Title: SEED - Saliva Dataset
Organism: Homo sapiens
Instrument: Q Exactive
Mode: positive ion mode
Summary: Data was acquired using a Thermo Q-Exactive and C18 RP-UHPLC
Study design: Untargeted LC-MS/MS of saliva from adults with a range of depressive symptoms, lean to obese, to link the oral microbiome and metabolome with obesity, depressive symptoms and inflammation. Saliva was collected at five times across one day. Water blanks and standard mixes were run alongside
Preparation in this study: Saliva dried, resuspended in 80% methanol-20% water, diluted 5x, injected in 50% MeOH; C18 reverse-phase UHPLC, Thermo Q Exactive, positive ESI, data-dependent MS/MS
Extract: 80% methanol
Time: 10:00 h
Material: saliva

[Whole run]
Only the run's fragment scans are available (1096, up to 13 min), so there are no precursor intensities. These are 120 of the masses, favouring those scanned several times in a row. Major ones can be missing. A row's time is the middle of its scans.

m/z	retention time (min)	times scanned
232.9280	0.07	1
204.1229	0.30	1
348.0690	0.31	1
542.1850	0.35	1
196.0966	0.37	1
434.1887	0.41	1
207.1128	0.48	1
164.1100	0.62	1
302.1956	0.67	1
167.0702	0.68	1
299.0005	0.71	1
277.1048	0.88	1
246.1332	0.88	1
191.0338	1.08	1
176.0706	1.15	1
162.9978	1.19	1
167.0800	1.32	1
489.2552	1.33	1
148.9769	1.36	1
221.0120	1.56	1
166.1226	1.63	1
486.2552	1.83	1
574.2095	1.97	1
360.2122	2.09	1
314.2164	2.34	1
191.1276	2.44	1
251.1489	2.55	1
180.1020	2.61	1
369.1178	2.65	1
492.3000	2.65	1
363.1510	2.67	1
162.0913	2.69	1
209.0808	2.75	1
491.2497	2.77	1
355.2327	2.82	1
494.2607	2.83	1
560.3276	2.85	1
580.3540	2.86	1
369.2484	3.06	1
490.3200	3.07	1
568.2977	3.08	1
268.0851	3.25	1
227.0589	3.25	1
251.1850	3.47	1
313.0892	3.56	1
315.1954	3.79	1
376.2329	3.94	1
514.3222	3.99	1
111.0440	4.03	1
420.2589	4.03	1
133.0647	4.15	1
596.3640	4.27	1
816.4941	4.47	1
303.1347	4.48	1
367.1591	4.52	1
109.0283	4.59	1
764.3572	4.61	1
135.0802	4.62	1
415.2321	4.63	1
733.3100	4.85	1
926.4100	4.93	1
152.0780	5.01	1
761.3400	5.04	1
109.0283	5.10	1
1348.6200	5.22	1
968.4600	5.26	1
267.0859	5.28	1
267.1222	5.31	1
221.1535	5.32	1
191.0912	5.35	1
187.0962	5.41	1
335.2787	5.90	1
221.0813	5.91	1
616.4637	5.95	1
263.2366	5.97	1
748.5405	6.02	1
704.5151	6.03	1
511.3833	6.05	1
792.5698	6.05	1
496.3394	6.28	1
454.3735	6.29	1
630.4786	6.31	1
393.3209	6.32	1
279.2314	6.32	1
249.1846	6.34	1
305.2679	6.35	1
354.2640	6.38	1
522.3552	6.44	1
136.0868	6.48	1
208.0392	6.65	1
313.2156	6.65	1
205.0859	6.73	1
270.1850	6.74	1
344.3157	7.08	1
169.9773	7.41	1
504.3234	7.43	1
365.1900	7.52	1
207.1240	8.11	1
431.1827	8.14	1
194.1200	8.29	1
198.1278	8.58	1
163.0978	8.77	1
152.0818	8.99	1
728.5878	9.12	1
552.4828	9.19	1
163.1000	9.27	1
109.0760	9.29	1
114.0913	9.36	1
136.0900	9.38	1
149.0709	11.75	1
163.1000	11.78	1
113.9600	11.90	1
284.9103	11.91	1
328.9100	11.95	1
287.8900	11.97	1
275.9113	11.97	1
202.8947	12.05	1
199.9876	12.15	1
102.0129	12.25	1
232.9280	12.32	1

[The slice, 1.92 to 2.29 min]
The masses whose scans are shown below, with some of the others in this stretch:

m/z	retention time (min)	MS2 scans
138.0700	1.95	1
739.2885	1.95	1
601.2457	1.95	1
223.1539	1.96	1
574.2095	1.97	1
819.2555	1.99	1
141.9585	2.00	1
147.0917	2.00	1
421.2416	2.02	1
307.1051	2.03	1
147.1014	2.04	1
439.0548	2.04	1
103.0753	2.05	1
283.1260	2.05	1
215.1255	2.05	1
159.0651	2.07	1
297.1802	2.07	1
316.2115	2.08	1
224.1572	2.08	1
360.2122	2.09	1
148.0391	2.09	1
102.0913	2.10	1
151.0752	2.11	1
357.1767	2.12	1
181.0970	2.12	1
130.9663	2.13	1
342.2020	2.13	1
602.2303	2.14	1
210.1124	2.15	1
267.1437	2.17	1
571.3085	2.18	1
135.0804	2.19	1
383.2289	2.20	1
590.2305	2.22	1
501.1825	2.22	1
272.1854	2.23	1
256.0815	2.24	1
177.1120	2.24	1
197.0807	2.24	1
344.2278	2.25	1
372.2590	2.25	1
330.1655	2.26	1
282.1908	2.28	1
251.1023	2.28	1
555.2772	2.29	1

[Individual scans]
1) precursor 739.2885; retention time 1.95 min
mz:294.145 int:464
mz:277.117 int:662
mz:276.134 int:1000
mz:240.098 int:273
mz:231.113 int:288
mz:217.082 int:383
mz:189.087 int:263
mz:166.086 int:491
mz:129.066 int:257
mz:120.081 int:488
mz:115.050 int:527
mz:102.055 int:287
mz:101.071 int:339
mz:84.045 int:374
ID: Ion C30H43N8O14+, likely [M+H]+ of C30H42N8O14; structure open.
Fragment ions:
  m/z 294.145 C14H20N3O4+
  m/z 276.134 C14H18N3O3+
  m/z 240.098 C10H14N3O4+
  m/z 231.113 C13H15N2O2+
  m/z 217.082 C8H13N2O5+
  m/z 189.087 C7H13N2O4+
  m/z 166.086 C9H12NO2+
  m/z 129.066 C5H9N2O2+
  m/z 120.081 C8H10N+
  m/z 115.050 C4H7N2O2+
  m/z 102.055 C4H8NO2+
  m/z 101.071 C4H9N2O+
  m/z 84.045 C4H6NO+

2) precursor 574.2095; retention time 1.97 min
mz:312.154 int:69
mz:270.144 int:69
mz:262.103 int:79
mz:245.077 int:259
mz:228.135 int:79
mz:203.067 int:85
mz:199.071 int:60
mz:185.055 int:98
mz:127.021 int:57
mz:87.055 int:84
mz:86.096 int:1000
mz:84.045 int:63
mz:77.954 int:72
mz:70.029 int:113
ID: Low-mass fragments fit 87.055 C3H7N2O+, 86.096 C5H12N+, 84.045 C4H6NO+, 70.029 C3H4NO+. Possible markers: 86.096 (leucine or isoleucine immonium). Tentative formulas, best first: C20H36N3O16+, score 0.12.

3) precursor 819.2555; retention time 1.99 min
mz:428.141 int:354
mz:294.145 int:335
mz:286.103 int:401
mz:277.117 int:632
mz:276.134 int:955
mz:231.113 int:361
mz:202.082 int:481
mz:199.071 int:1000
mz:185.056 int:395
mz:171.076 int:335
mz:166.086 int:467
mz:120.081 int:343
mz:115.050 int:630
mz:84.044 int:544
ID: Low-mass fragments fit 171.076 C7H11N2O3+, 120.081 C8H10N+, 115.050 C4H7N2O2+, 84.044 C4H6NO+. Possible markers: 120.081 (phenylalanine immonium), 84.044 (glutamate or glutamine fragment).

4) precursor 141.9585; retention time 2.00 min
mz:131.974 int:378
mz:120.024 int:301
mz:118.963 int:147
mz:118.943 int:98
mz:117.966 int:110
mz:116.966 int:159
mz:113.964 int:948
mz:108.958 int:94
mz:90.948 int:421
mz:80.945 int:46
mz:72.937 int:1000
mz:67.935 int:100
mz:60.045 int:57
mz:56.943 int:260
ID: Reads as inorganic or metal-containing ion.

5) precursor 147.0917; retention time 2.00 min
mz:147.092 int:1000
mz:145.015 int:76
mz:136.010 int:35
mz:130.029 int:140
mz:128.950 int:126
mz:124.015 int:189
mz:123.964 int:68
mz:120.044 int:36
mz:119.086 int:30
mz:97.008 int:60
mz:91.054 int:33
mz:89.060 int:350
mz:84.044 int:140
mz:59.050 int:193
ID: Tentative composition C9H11N2+. Possibly formed in the source. Much of the strong signal is not assigned to this ion.

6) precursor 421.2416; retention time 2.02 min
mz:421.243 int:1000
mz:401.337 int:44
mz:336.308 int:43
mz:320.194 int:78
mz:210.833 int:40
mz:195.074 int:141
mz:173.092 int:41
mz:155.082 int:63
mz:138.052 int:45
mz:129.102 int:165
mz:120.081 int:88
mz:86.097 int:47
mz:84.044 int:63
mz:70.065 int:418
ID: Low-mass fragments fit 173.092 C7H13N2O3+, 155.082 C7H11N2O2+, 129.102 C6H13N2O+, 120.081 C8H10N+, 86.097 C5H12N+, 84.044 C4H6NO+, 70.065 C4H8N+. Possible markers: 120.081 (phenylalanine immonium), 84.044 (glutamate or glutamine fragment), 70.065 (proline immonium).

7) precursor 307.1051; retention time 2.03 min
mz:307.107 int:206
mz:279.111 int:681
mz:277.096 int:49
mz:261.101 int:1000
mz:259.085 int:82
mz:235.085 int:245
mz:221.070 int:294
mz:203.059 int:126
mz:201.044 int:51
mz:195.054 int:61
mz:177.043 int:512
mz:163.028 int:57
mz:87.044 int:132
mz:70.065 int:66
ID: Reads as metal adduct ion.

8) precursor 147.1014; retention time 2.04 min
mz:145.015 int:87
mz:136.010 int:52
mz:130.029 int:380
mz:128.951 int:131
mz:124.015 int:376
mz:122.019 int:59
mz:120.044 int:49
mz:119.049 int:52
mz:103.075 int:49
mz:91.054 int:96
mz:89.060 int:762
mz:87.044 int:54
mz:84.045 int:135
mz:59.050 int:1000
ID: Low-mass fragments fit 89.060 C4H9O2+, 87.044 C4H7O2+, 59.050 C3H7O+. Possible markers: 89.060 (polyethylene glycol unit).

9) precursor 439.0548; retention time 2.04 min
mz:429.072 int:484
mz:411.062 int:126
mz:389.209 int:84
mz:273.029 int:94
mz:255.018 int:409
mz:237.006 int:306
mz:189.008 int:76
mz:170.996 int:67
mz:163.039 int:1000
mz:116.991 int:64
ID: Reads as calcium adduct ion (CaC17H19O11+).

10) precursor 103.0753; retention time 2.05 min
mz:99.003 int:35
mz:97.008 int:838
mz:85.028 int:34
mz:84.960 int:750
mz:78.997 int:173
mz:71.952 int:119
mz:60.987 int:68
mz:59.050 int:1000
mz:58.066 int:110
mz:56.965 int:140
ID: Composition C5H11O2+; not identified further. Much of the strong signal is not assigned to this ion.

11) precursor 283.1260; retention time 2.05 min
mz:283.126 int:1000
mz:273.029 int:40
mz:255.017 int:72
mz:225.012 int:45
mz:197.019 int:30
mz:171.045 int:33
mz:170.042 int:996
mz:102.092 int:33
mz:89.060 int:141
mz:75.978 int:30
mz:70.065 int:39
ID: Ion C11H20N2NaO5+, likely [M+Na]+ of C11H20N2O5; structure open. Class: Carboxylic acids and derivatives.
Structure candidates for C11H20N2O5 [M+Na]+, most likely first:
  Isoleucylglutamate, CCC(C)C(N)C(=O)NC(CCC(=O)O)C(=O)O 7%
  Leu-Glu, CC(C)CC(N)C(=O)NC(CCC(=O)O)C(=O)O 5%
  none of these 88%
Fragment ions:
  m/z 283.126 precursor
  m/z 170.042 C5H9NNaO4+
  m/z 89.060 C4H9O2+

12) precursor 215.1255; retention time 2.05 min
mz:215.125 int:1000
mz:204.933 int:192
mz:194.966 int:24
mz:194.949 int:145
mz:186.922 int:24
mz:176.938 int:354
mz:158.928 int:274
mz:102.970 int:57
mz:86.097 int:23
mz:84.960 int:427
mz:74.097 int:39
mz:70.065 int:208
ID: Reads as inorganic or metal-containing ion.

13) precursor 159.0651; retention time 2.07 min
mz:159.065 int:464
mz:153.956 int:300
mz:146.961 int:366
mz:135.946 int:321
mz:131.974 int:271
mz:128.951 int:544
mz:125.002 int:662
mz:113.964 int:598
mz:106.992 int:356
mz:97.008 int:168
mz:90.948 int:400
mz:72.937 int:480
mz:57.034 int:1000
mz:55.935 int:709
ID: Tentative composition C7H11O4+. A better scan would help confirm this. Much of the strong signal is not assigned to this ion.

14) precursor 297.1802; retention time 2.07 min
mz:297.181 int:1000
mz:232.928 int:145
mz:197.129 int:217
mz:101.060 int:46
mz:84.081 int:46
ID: Tentative composition C15H25N2O4+. A better scan would help confirm this.
Fragment ions:
  m/z 297.181 precursor
  m/z 197.129 C10H17N2O2+
  m/z 101.060 C5H9O2+
  m/z 84.081 C5H10N+

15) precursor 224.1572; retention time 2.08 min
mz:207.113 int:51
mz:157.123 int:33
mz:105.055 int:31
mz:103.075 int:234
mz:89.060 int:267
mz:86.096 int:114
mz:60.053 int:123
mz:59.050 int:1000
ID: Not annotated.

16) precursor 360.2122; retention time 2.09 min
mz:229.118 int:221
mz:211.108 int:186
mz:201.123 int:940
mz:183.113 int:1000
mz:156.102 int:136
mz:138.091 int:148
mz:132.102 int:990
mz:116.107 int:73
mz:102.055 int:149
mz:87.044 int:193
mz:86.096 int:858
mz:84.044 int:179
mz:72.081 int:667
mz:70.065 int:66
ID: [M+H]+ of C16H29N3O6; a weak lead is Glu-Val-Leu, CC(C)CC(NC(=O)C(NC(=O)C(N)CCC(=O)O)C(C)C)C(=O)O or something close to it. Class: Carboxylic acids and derivatives.
Structure candidates for C16H29N3O6 [M+H]+, most likely first:
  Glu-Val-Leu, CC(C)CC(NC(=O)C(NC(=O)C(N)CCC(=O)O)C(C)C)C(=O)O 36%
  Glu-Val-Ile, CCC(C)C(NC(=O)C(NC(=O)C(N)CCC(=O)O)C(C)C)C(=O)O 5%
  none of these 59%
Fragment ions:
  m/z 229.118 C10H17N2O4+
  m/z 211.108 C10H15N2O3+
  m/z 201.123 C9H17N2O3+
  m/z 183.113 C9H15N2O2+
  m/z 156.102 C8H14NO2+
  m/z 138.091 C8H12NO+
  m/z 132.102 C6H14NO2+
  m/z 116.107 C6H14NO+
  m/z 102.055 C4H8NO2+
  m/z 87.044 C4H7O2+
  m/z 86.096 C5H12N+
  m/z 84.044 C4H6NO+
  m/z 72.081 C4H10N+
  m/z 70.065 C4H8N+

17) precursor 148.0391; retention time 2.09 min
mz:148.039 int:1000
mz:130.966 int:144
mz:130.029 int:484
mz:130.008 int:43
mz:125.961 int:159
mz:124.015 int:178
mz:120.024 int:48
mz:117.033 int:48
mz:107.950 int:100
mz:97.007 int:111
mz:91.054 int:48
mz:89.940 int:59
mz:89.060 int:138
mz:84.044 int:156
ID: Ion C8H6NO2+, likely [M+H]+ of C8H5NO2; structure open.

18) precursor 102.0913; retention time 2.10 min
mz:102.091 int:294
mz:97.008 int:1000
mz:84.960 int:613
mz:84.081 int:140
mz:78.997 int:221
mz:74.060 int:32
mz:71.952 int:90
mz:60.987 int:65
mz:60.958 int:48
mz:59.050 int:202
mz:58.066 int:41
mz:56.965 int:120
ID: Composition C5H12NO+; not identified further. Much of the strong signal is not assigned to this ion.

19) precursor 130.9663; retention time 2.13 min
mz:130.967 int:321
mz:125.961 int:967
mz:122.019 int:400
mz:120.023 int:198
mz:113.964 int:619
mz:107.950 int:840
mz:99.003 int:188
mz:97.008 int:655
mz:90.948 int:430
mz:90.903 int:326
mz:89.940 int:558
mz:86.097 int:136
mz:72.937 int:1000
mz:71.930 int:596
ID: Reads as iron adduct ion (FeC2H5NO2+).

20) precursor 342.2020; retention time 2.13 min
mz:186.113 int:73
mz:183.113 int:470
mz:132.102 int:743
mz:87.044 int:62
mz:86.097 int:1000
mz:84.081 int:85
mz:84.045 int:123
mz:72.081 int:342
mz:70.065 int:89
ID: Comes out with scan 16, and the two masses fit one molecule, C16H29N3O6, as [M+H]+ there and [M+H-H2O]+ here. That would make the ion C16H28N3O5+.
Structure candidates for C16H27N3O5 [M+H]+, most likely first:
  CC(C)CC(NC(=O)C(NC(=O)C1CCC(=O)N1)C(C)C)C(=O)O (in silico) 9%
  CCC(C)C(NC(=O)C(NC(=O)C1CCC(=O)N1)C(C)C)C(=O)O (in silico) 4%
  none of these 87%
Fragment ions:
  m/z 186.113 C9H16NO3+
  m/z 183.113 C9H15N2O2+
  m/z 132.102 C6H14NO2+
  m/z 87.044 C4H7O2+
  m/z 86.097 C5H12N+
  m/z 84.081 C5H10N+
  m/z 84.045 C4H6NO+
  m/z 72.081 C4H10N+
  m/z 70.065 C4H8N+

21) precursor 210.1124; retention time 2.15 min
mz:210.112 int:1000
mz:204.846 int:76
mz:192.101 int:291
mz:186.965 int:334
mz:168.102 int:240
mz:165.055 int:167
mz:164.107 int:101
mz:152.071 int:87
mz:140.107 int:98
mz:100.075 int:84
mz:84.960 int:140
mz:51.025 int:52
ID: Composition C11H16NO3+; not identified further.
Fragment ions:
  m/z 210.112 precursor
  m/z 192.101 C11H14NO2+ (loss of H2O)
  m/z 168.102 C9H14NO2+ (loss of C2H2O)
  m/z 165.055 C9H9O3+ (loss of C2H7N)
  m/z 164.107 C10H14NO+ (loss of CH2O2)
  m/z 152.071 C8H10NO2+ (loss of C3H6O)
  m/z 140.107 C8H14NO+ (loss of C3H2O2)
  m/z 100.075 C5H10NO+

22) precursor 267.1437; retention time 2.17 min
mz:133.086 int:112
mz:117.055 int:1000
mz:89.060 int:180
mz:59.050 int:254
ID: Ion C11H23O7+, likely [M+H]+ of C11H22O7; structure open. Class: Carboxylic acids and derivatives.
Structure candidates for C11H22O7 [M+H]+, most likely first:
  COC(=O)COCCOCCOCCOCCO 26%
  none of these 74%
Fragment ions:
  m/z 133.086 C6H13O3+
  m/z 117.055 C5H9O3+
  m/z 89.060 C4H9O2+
  m/z 59.050 C3H7O+

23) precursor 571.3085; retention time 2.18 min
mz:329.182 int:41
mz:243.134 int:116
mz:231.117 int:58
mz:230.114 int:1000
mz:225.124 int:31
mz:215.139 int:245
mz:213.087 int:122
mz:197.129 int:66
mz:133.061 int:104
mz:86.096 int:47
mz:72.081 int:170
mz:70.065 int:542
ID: Tentative composition C25H43N6O9+. Another ion of the same compound would help confirm this.
Fragment ions:
  m/z 243.134 C11H19N2O4+
  m/z 230.114 C9H16N3O4+
  m/z 215.139 C10H19N2O3+
  m/z 213.087 C9H13N2O4+
  m/z 197.129 C10H17N2O2+
  m/z 133.061 C4H9N2O3+
  m/z 86.096 C5H12N+
  m/z 72.081 C4H10N+
  m/z 70.065 C4H8N+

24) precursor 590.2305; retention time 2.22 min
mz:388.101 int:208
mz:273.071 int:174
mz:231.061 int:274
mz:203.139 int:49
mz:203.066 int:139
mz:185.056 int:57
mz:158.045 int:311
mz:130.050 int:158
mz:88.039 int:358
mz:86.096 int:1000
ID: Ion C23H36N5O13+, likely [M+H]+ of C23H35N5O13; structure open. Class: Carboxylic acids and derivatives.
Structure candidates for C23H35N5O13 [M+H]+, most likely first:
  CCC(C)C(NC(=O)C(CC(=O)O)NC(=O)C(CC(=O)O)NC(=O)C(CC(=O)O)NC(C)=O)C(=O)NC(C)C(=O)O (in silico) 19%
  none of these 81%
Fragment ions:
  m/z 388.101 C16H20O11+•
  m/z 273.071 C10H13N2O7+
  m/z 231.061 C8H11N2O6+
  m/z 203.139 C9H19N2O3+
  m/z 203.066 C7H11N2O5+
  m/z 185.056 C7H9N2O4+
  m/z 158.045 C6H8NO4+
  m/z 130.050 C5H8NO3+
  m/z 88.039 C3H6NO2+
  m/z 86.096 C5H12N+

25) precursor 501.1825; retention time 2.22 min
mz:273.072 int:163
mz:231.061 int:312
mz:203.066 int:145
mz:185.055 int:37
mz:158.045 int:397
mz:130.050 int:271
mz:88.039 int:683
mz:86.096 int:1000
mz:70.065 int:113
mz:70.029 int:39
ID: Low-mass fragments fit 158.045 C6H8NO4+, 130.050 C5H8NO3+, 88.039 C3H6NO2+, 86.096 C5H12N+, 70.065 C4H8N+. Possible markers: 86.096 (leucine or isoleucine immonium). Tentative formulas, best first: C20H29N4O11+, score 0.26.

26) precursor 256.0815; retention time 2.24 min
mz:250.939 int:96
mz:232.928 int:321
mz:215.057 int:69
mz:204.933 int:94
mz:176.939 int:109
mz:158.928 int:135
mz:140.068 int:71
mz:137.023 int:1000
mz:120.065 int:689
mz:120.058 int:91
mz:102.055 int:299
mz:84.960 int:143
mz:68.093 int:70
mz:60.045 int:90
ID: Low-mass fragments fit 120.065 C4H10NO3+, 102.055 C4H8NO2+.

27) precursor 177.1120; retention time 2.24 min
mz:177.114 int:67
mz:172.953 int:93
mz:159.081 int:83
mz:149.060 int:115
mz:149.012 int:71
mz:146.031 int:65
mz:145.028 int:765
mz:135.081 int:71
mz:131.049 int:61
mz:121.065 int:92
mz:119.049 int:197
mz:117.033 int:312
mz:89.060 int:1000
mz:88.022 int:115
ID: Composition C8H17O4+; not identified further.

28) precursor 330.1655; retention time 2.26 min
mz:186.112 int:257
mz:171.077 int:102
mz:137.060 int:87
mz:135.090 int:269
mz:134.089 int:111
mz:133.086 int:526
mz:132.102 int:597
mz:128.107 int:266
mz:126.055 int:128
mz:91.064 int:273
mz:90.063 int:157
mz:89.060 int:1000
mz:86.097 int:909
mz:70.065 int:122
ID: Tentative composition C14H24N3O6+.
Fragment ions:
  m/z 186.112 C9H16NO3+
  m/z 171.077 C7H11N2O3+
  m/z 137.060 C8H9O2+
  m/z 133.086 C6H13O3+
  m/z 132.102 C6H14NO2+
  m/z 128.107 C7H14NO+
  m/z 126.055 C6H8NO2+
  m/z 89.060 C4H9O2+
  m/z 86.097 C5H12N+
  m/z 70.065 C4H8N+

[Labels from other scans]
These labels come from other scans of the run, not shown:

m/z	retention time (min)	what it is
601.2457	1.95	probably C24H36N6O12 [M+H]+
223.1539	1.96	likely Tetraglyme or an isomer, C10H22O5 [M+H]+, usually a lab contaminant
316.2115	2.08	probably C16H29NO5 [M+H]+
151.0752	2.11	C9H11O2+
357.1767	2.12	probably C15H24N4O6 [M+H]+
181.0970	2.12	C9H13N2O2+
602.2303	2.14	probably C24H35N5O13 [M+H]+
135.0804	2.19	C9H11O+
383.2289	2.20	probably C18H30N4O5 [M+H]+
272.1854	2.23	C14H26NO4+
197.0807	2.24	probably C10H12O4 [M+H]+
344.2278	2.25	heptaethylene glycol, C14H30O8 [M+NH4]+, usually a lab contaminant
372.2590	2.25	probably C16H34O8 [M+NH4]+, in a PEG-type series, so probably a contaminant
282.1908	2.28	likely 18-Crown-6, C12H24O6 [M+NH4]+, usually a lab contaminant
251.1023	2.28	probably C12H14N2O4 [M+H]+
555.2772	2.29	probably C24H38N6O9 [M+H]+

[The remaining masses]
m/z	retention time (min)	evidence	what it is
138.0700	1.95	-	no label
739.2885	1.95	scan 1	probably C30H42N8O14 [M+H]+
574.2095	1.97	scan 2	no label
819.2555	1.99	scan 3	no label
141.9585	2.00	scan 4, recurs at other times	probably an inorganic or metal-containing ion (perhaps background, or a peak's tail)
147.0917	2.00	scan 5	tentatively C9H11N2+ (the spectrum may be mixed)
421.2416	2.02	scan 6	no label
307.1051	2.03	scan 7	probably a metal adduct ion
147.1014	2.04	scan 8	no label
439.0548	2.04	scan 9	probably a calcium adduct ion
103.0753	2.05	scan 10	probably C5H11O2+ (the spectrum may be mixed)
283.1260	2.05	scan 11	probably C11H20N2O5 [M+Na]+
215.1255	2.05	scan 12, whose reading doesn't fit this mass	no label
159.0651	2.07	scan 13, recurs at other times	tentatively C7H11O4+ (the spectrum may be mixed) (perhaps background, or a peak's tail)
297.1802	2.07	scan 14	tentatively C15H25N2O4+
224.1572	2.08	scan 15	no label
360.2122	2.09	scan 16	tentatively Glu-Val-Leu or an isomer, C16H29N3O6 [M+H]+
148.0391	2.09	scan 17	probably C8H5NO2 [M+H]+
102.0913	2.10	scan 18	probably C5H12NO+ (the spectrum may be mixed)
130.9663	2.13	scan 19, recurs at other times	probably an iron adduct ion (perhaps background, or a peak's tail)
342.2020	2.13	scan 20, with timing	probably [M+H-H2O]+ of the molecule that gives 360.2122 (tentatively Glu-Val-Leu or an isomer)
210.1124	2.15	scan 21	C11H16NO3+
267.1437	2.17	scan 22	probably C11H22O7 [M+H]+
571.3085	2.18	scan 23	tentatively C25H43N6O9+
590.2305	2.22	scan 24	probably C23H35N5O13 [M+H]+
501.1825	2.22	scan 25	no label
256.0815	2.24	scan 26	no label
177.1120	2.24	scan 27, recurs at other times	probably C8H17O4+ (perhaps background, or a peak's tail)
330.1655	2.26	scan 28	tentatively C14H24N3O6+

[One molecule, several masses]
- At 2.09 min, 2 masses probably come from one molecule, tentatively Glu-Val-Leu or an isomer (C16H29N3O6): 360.2122 [M+H]+ and 342.2020 [M+H-H2O]+.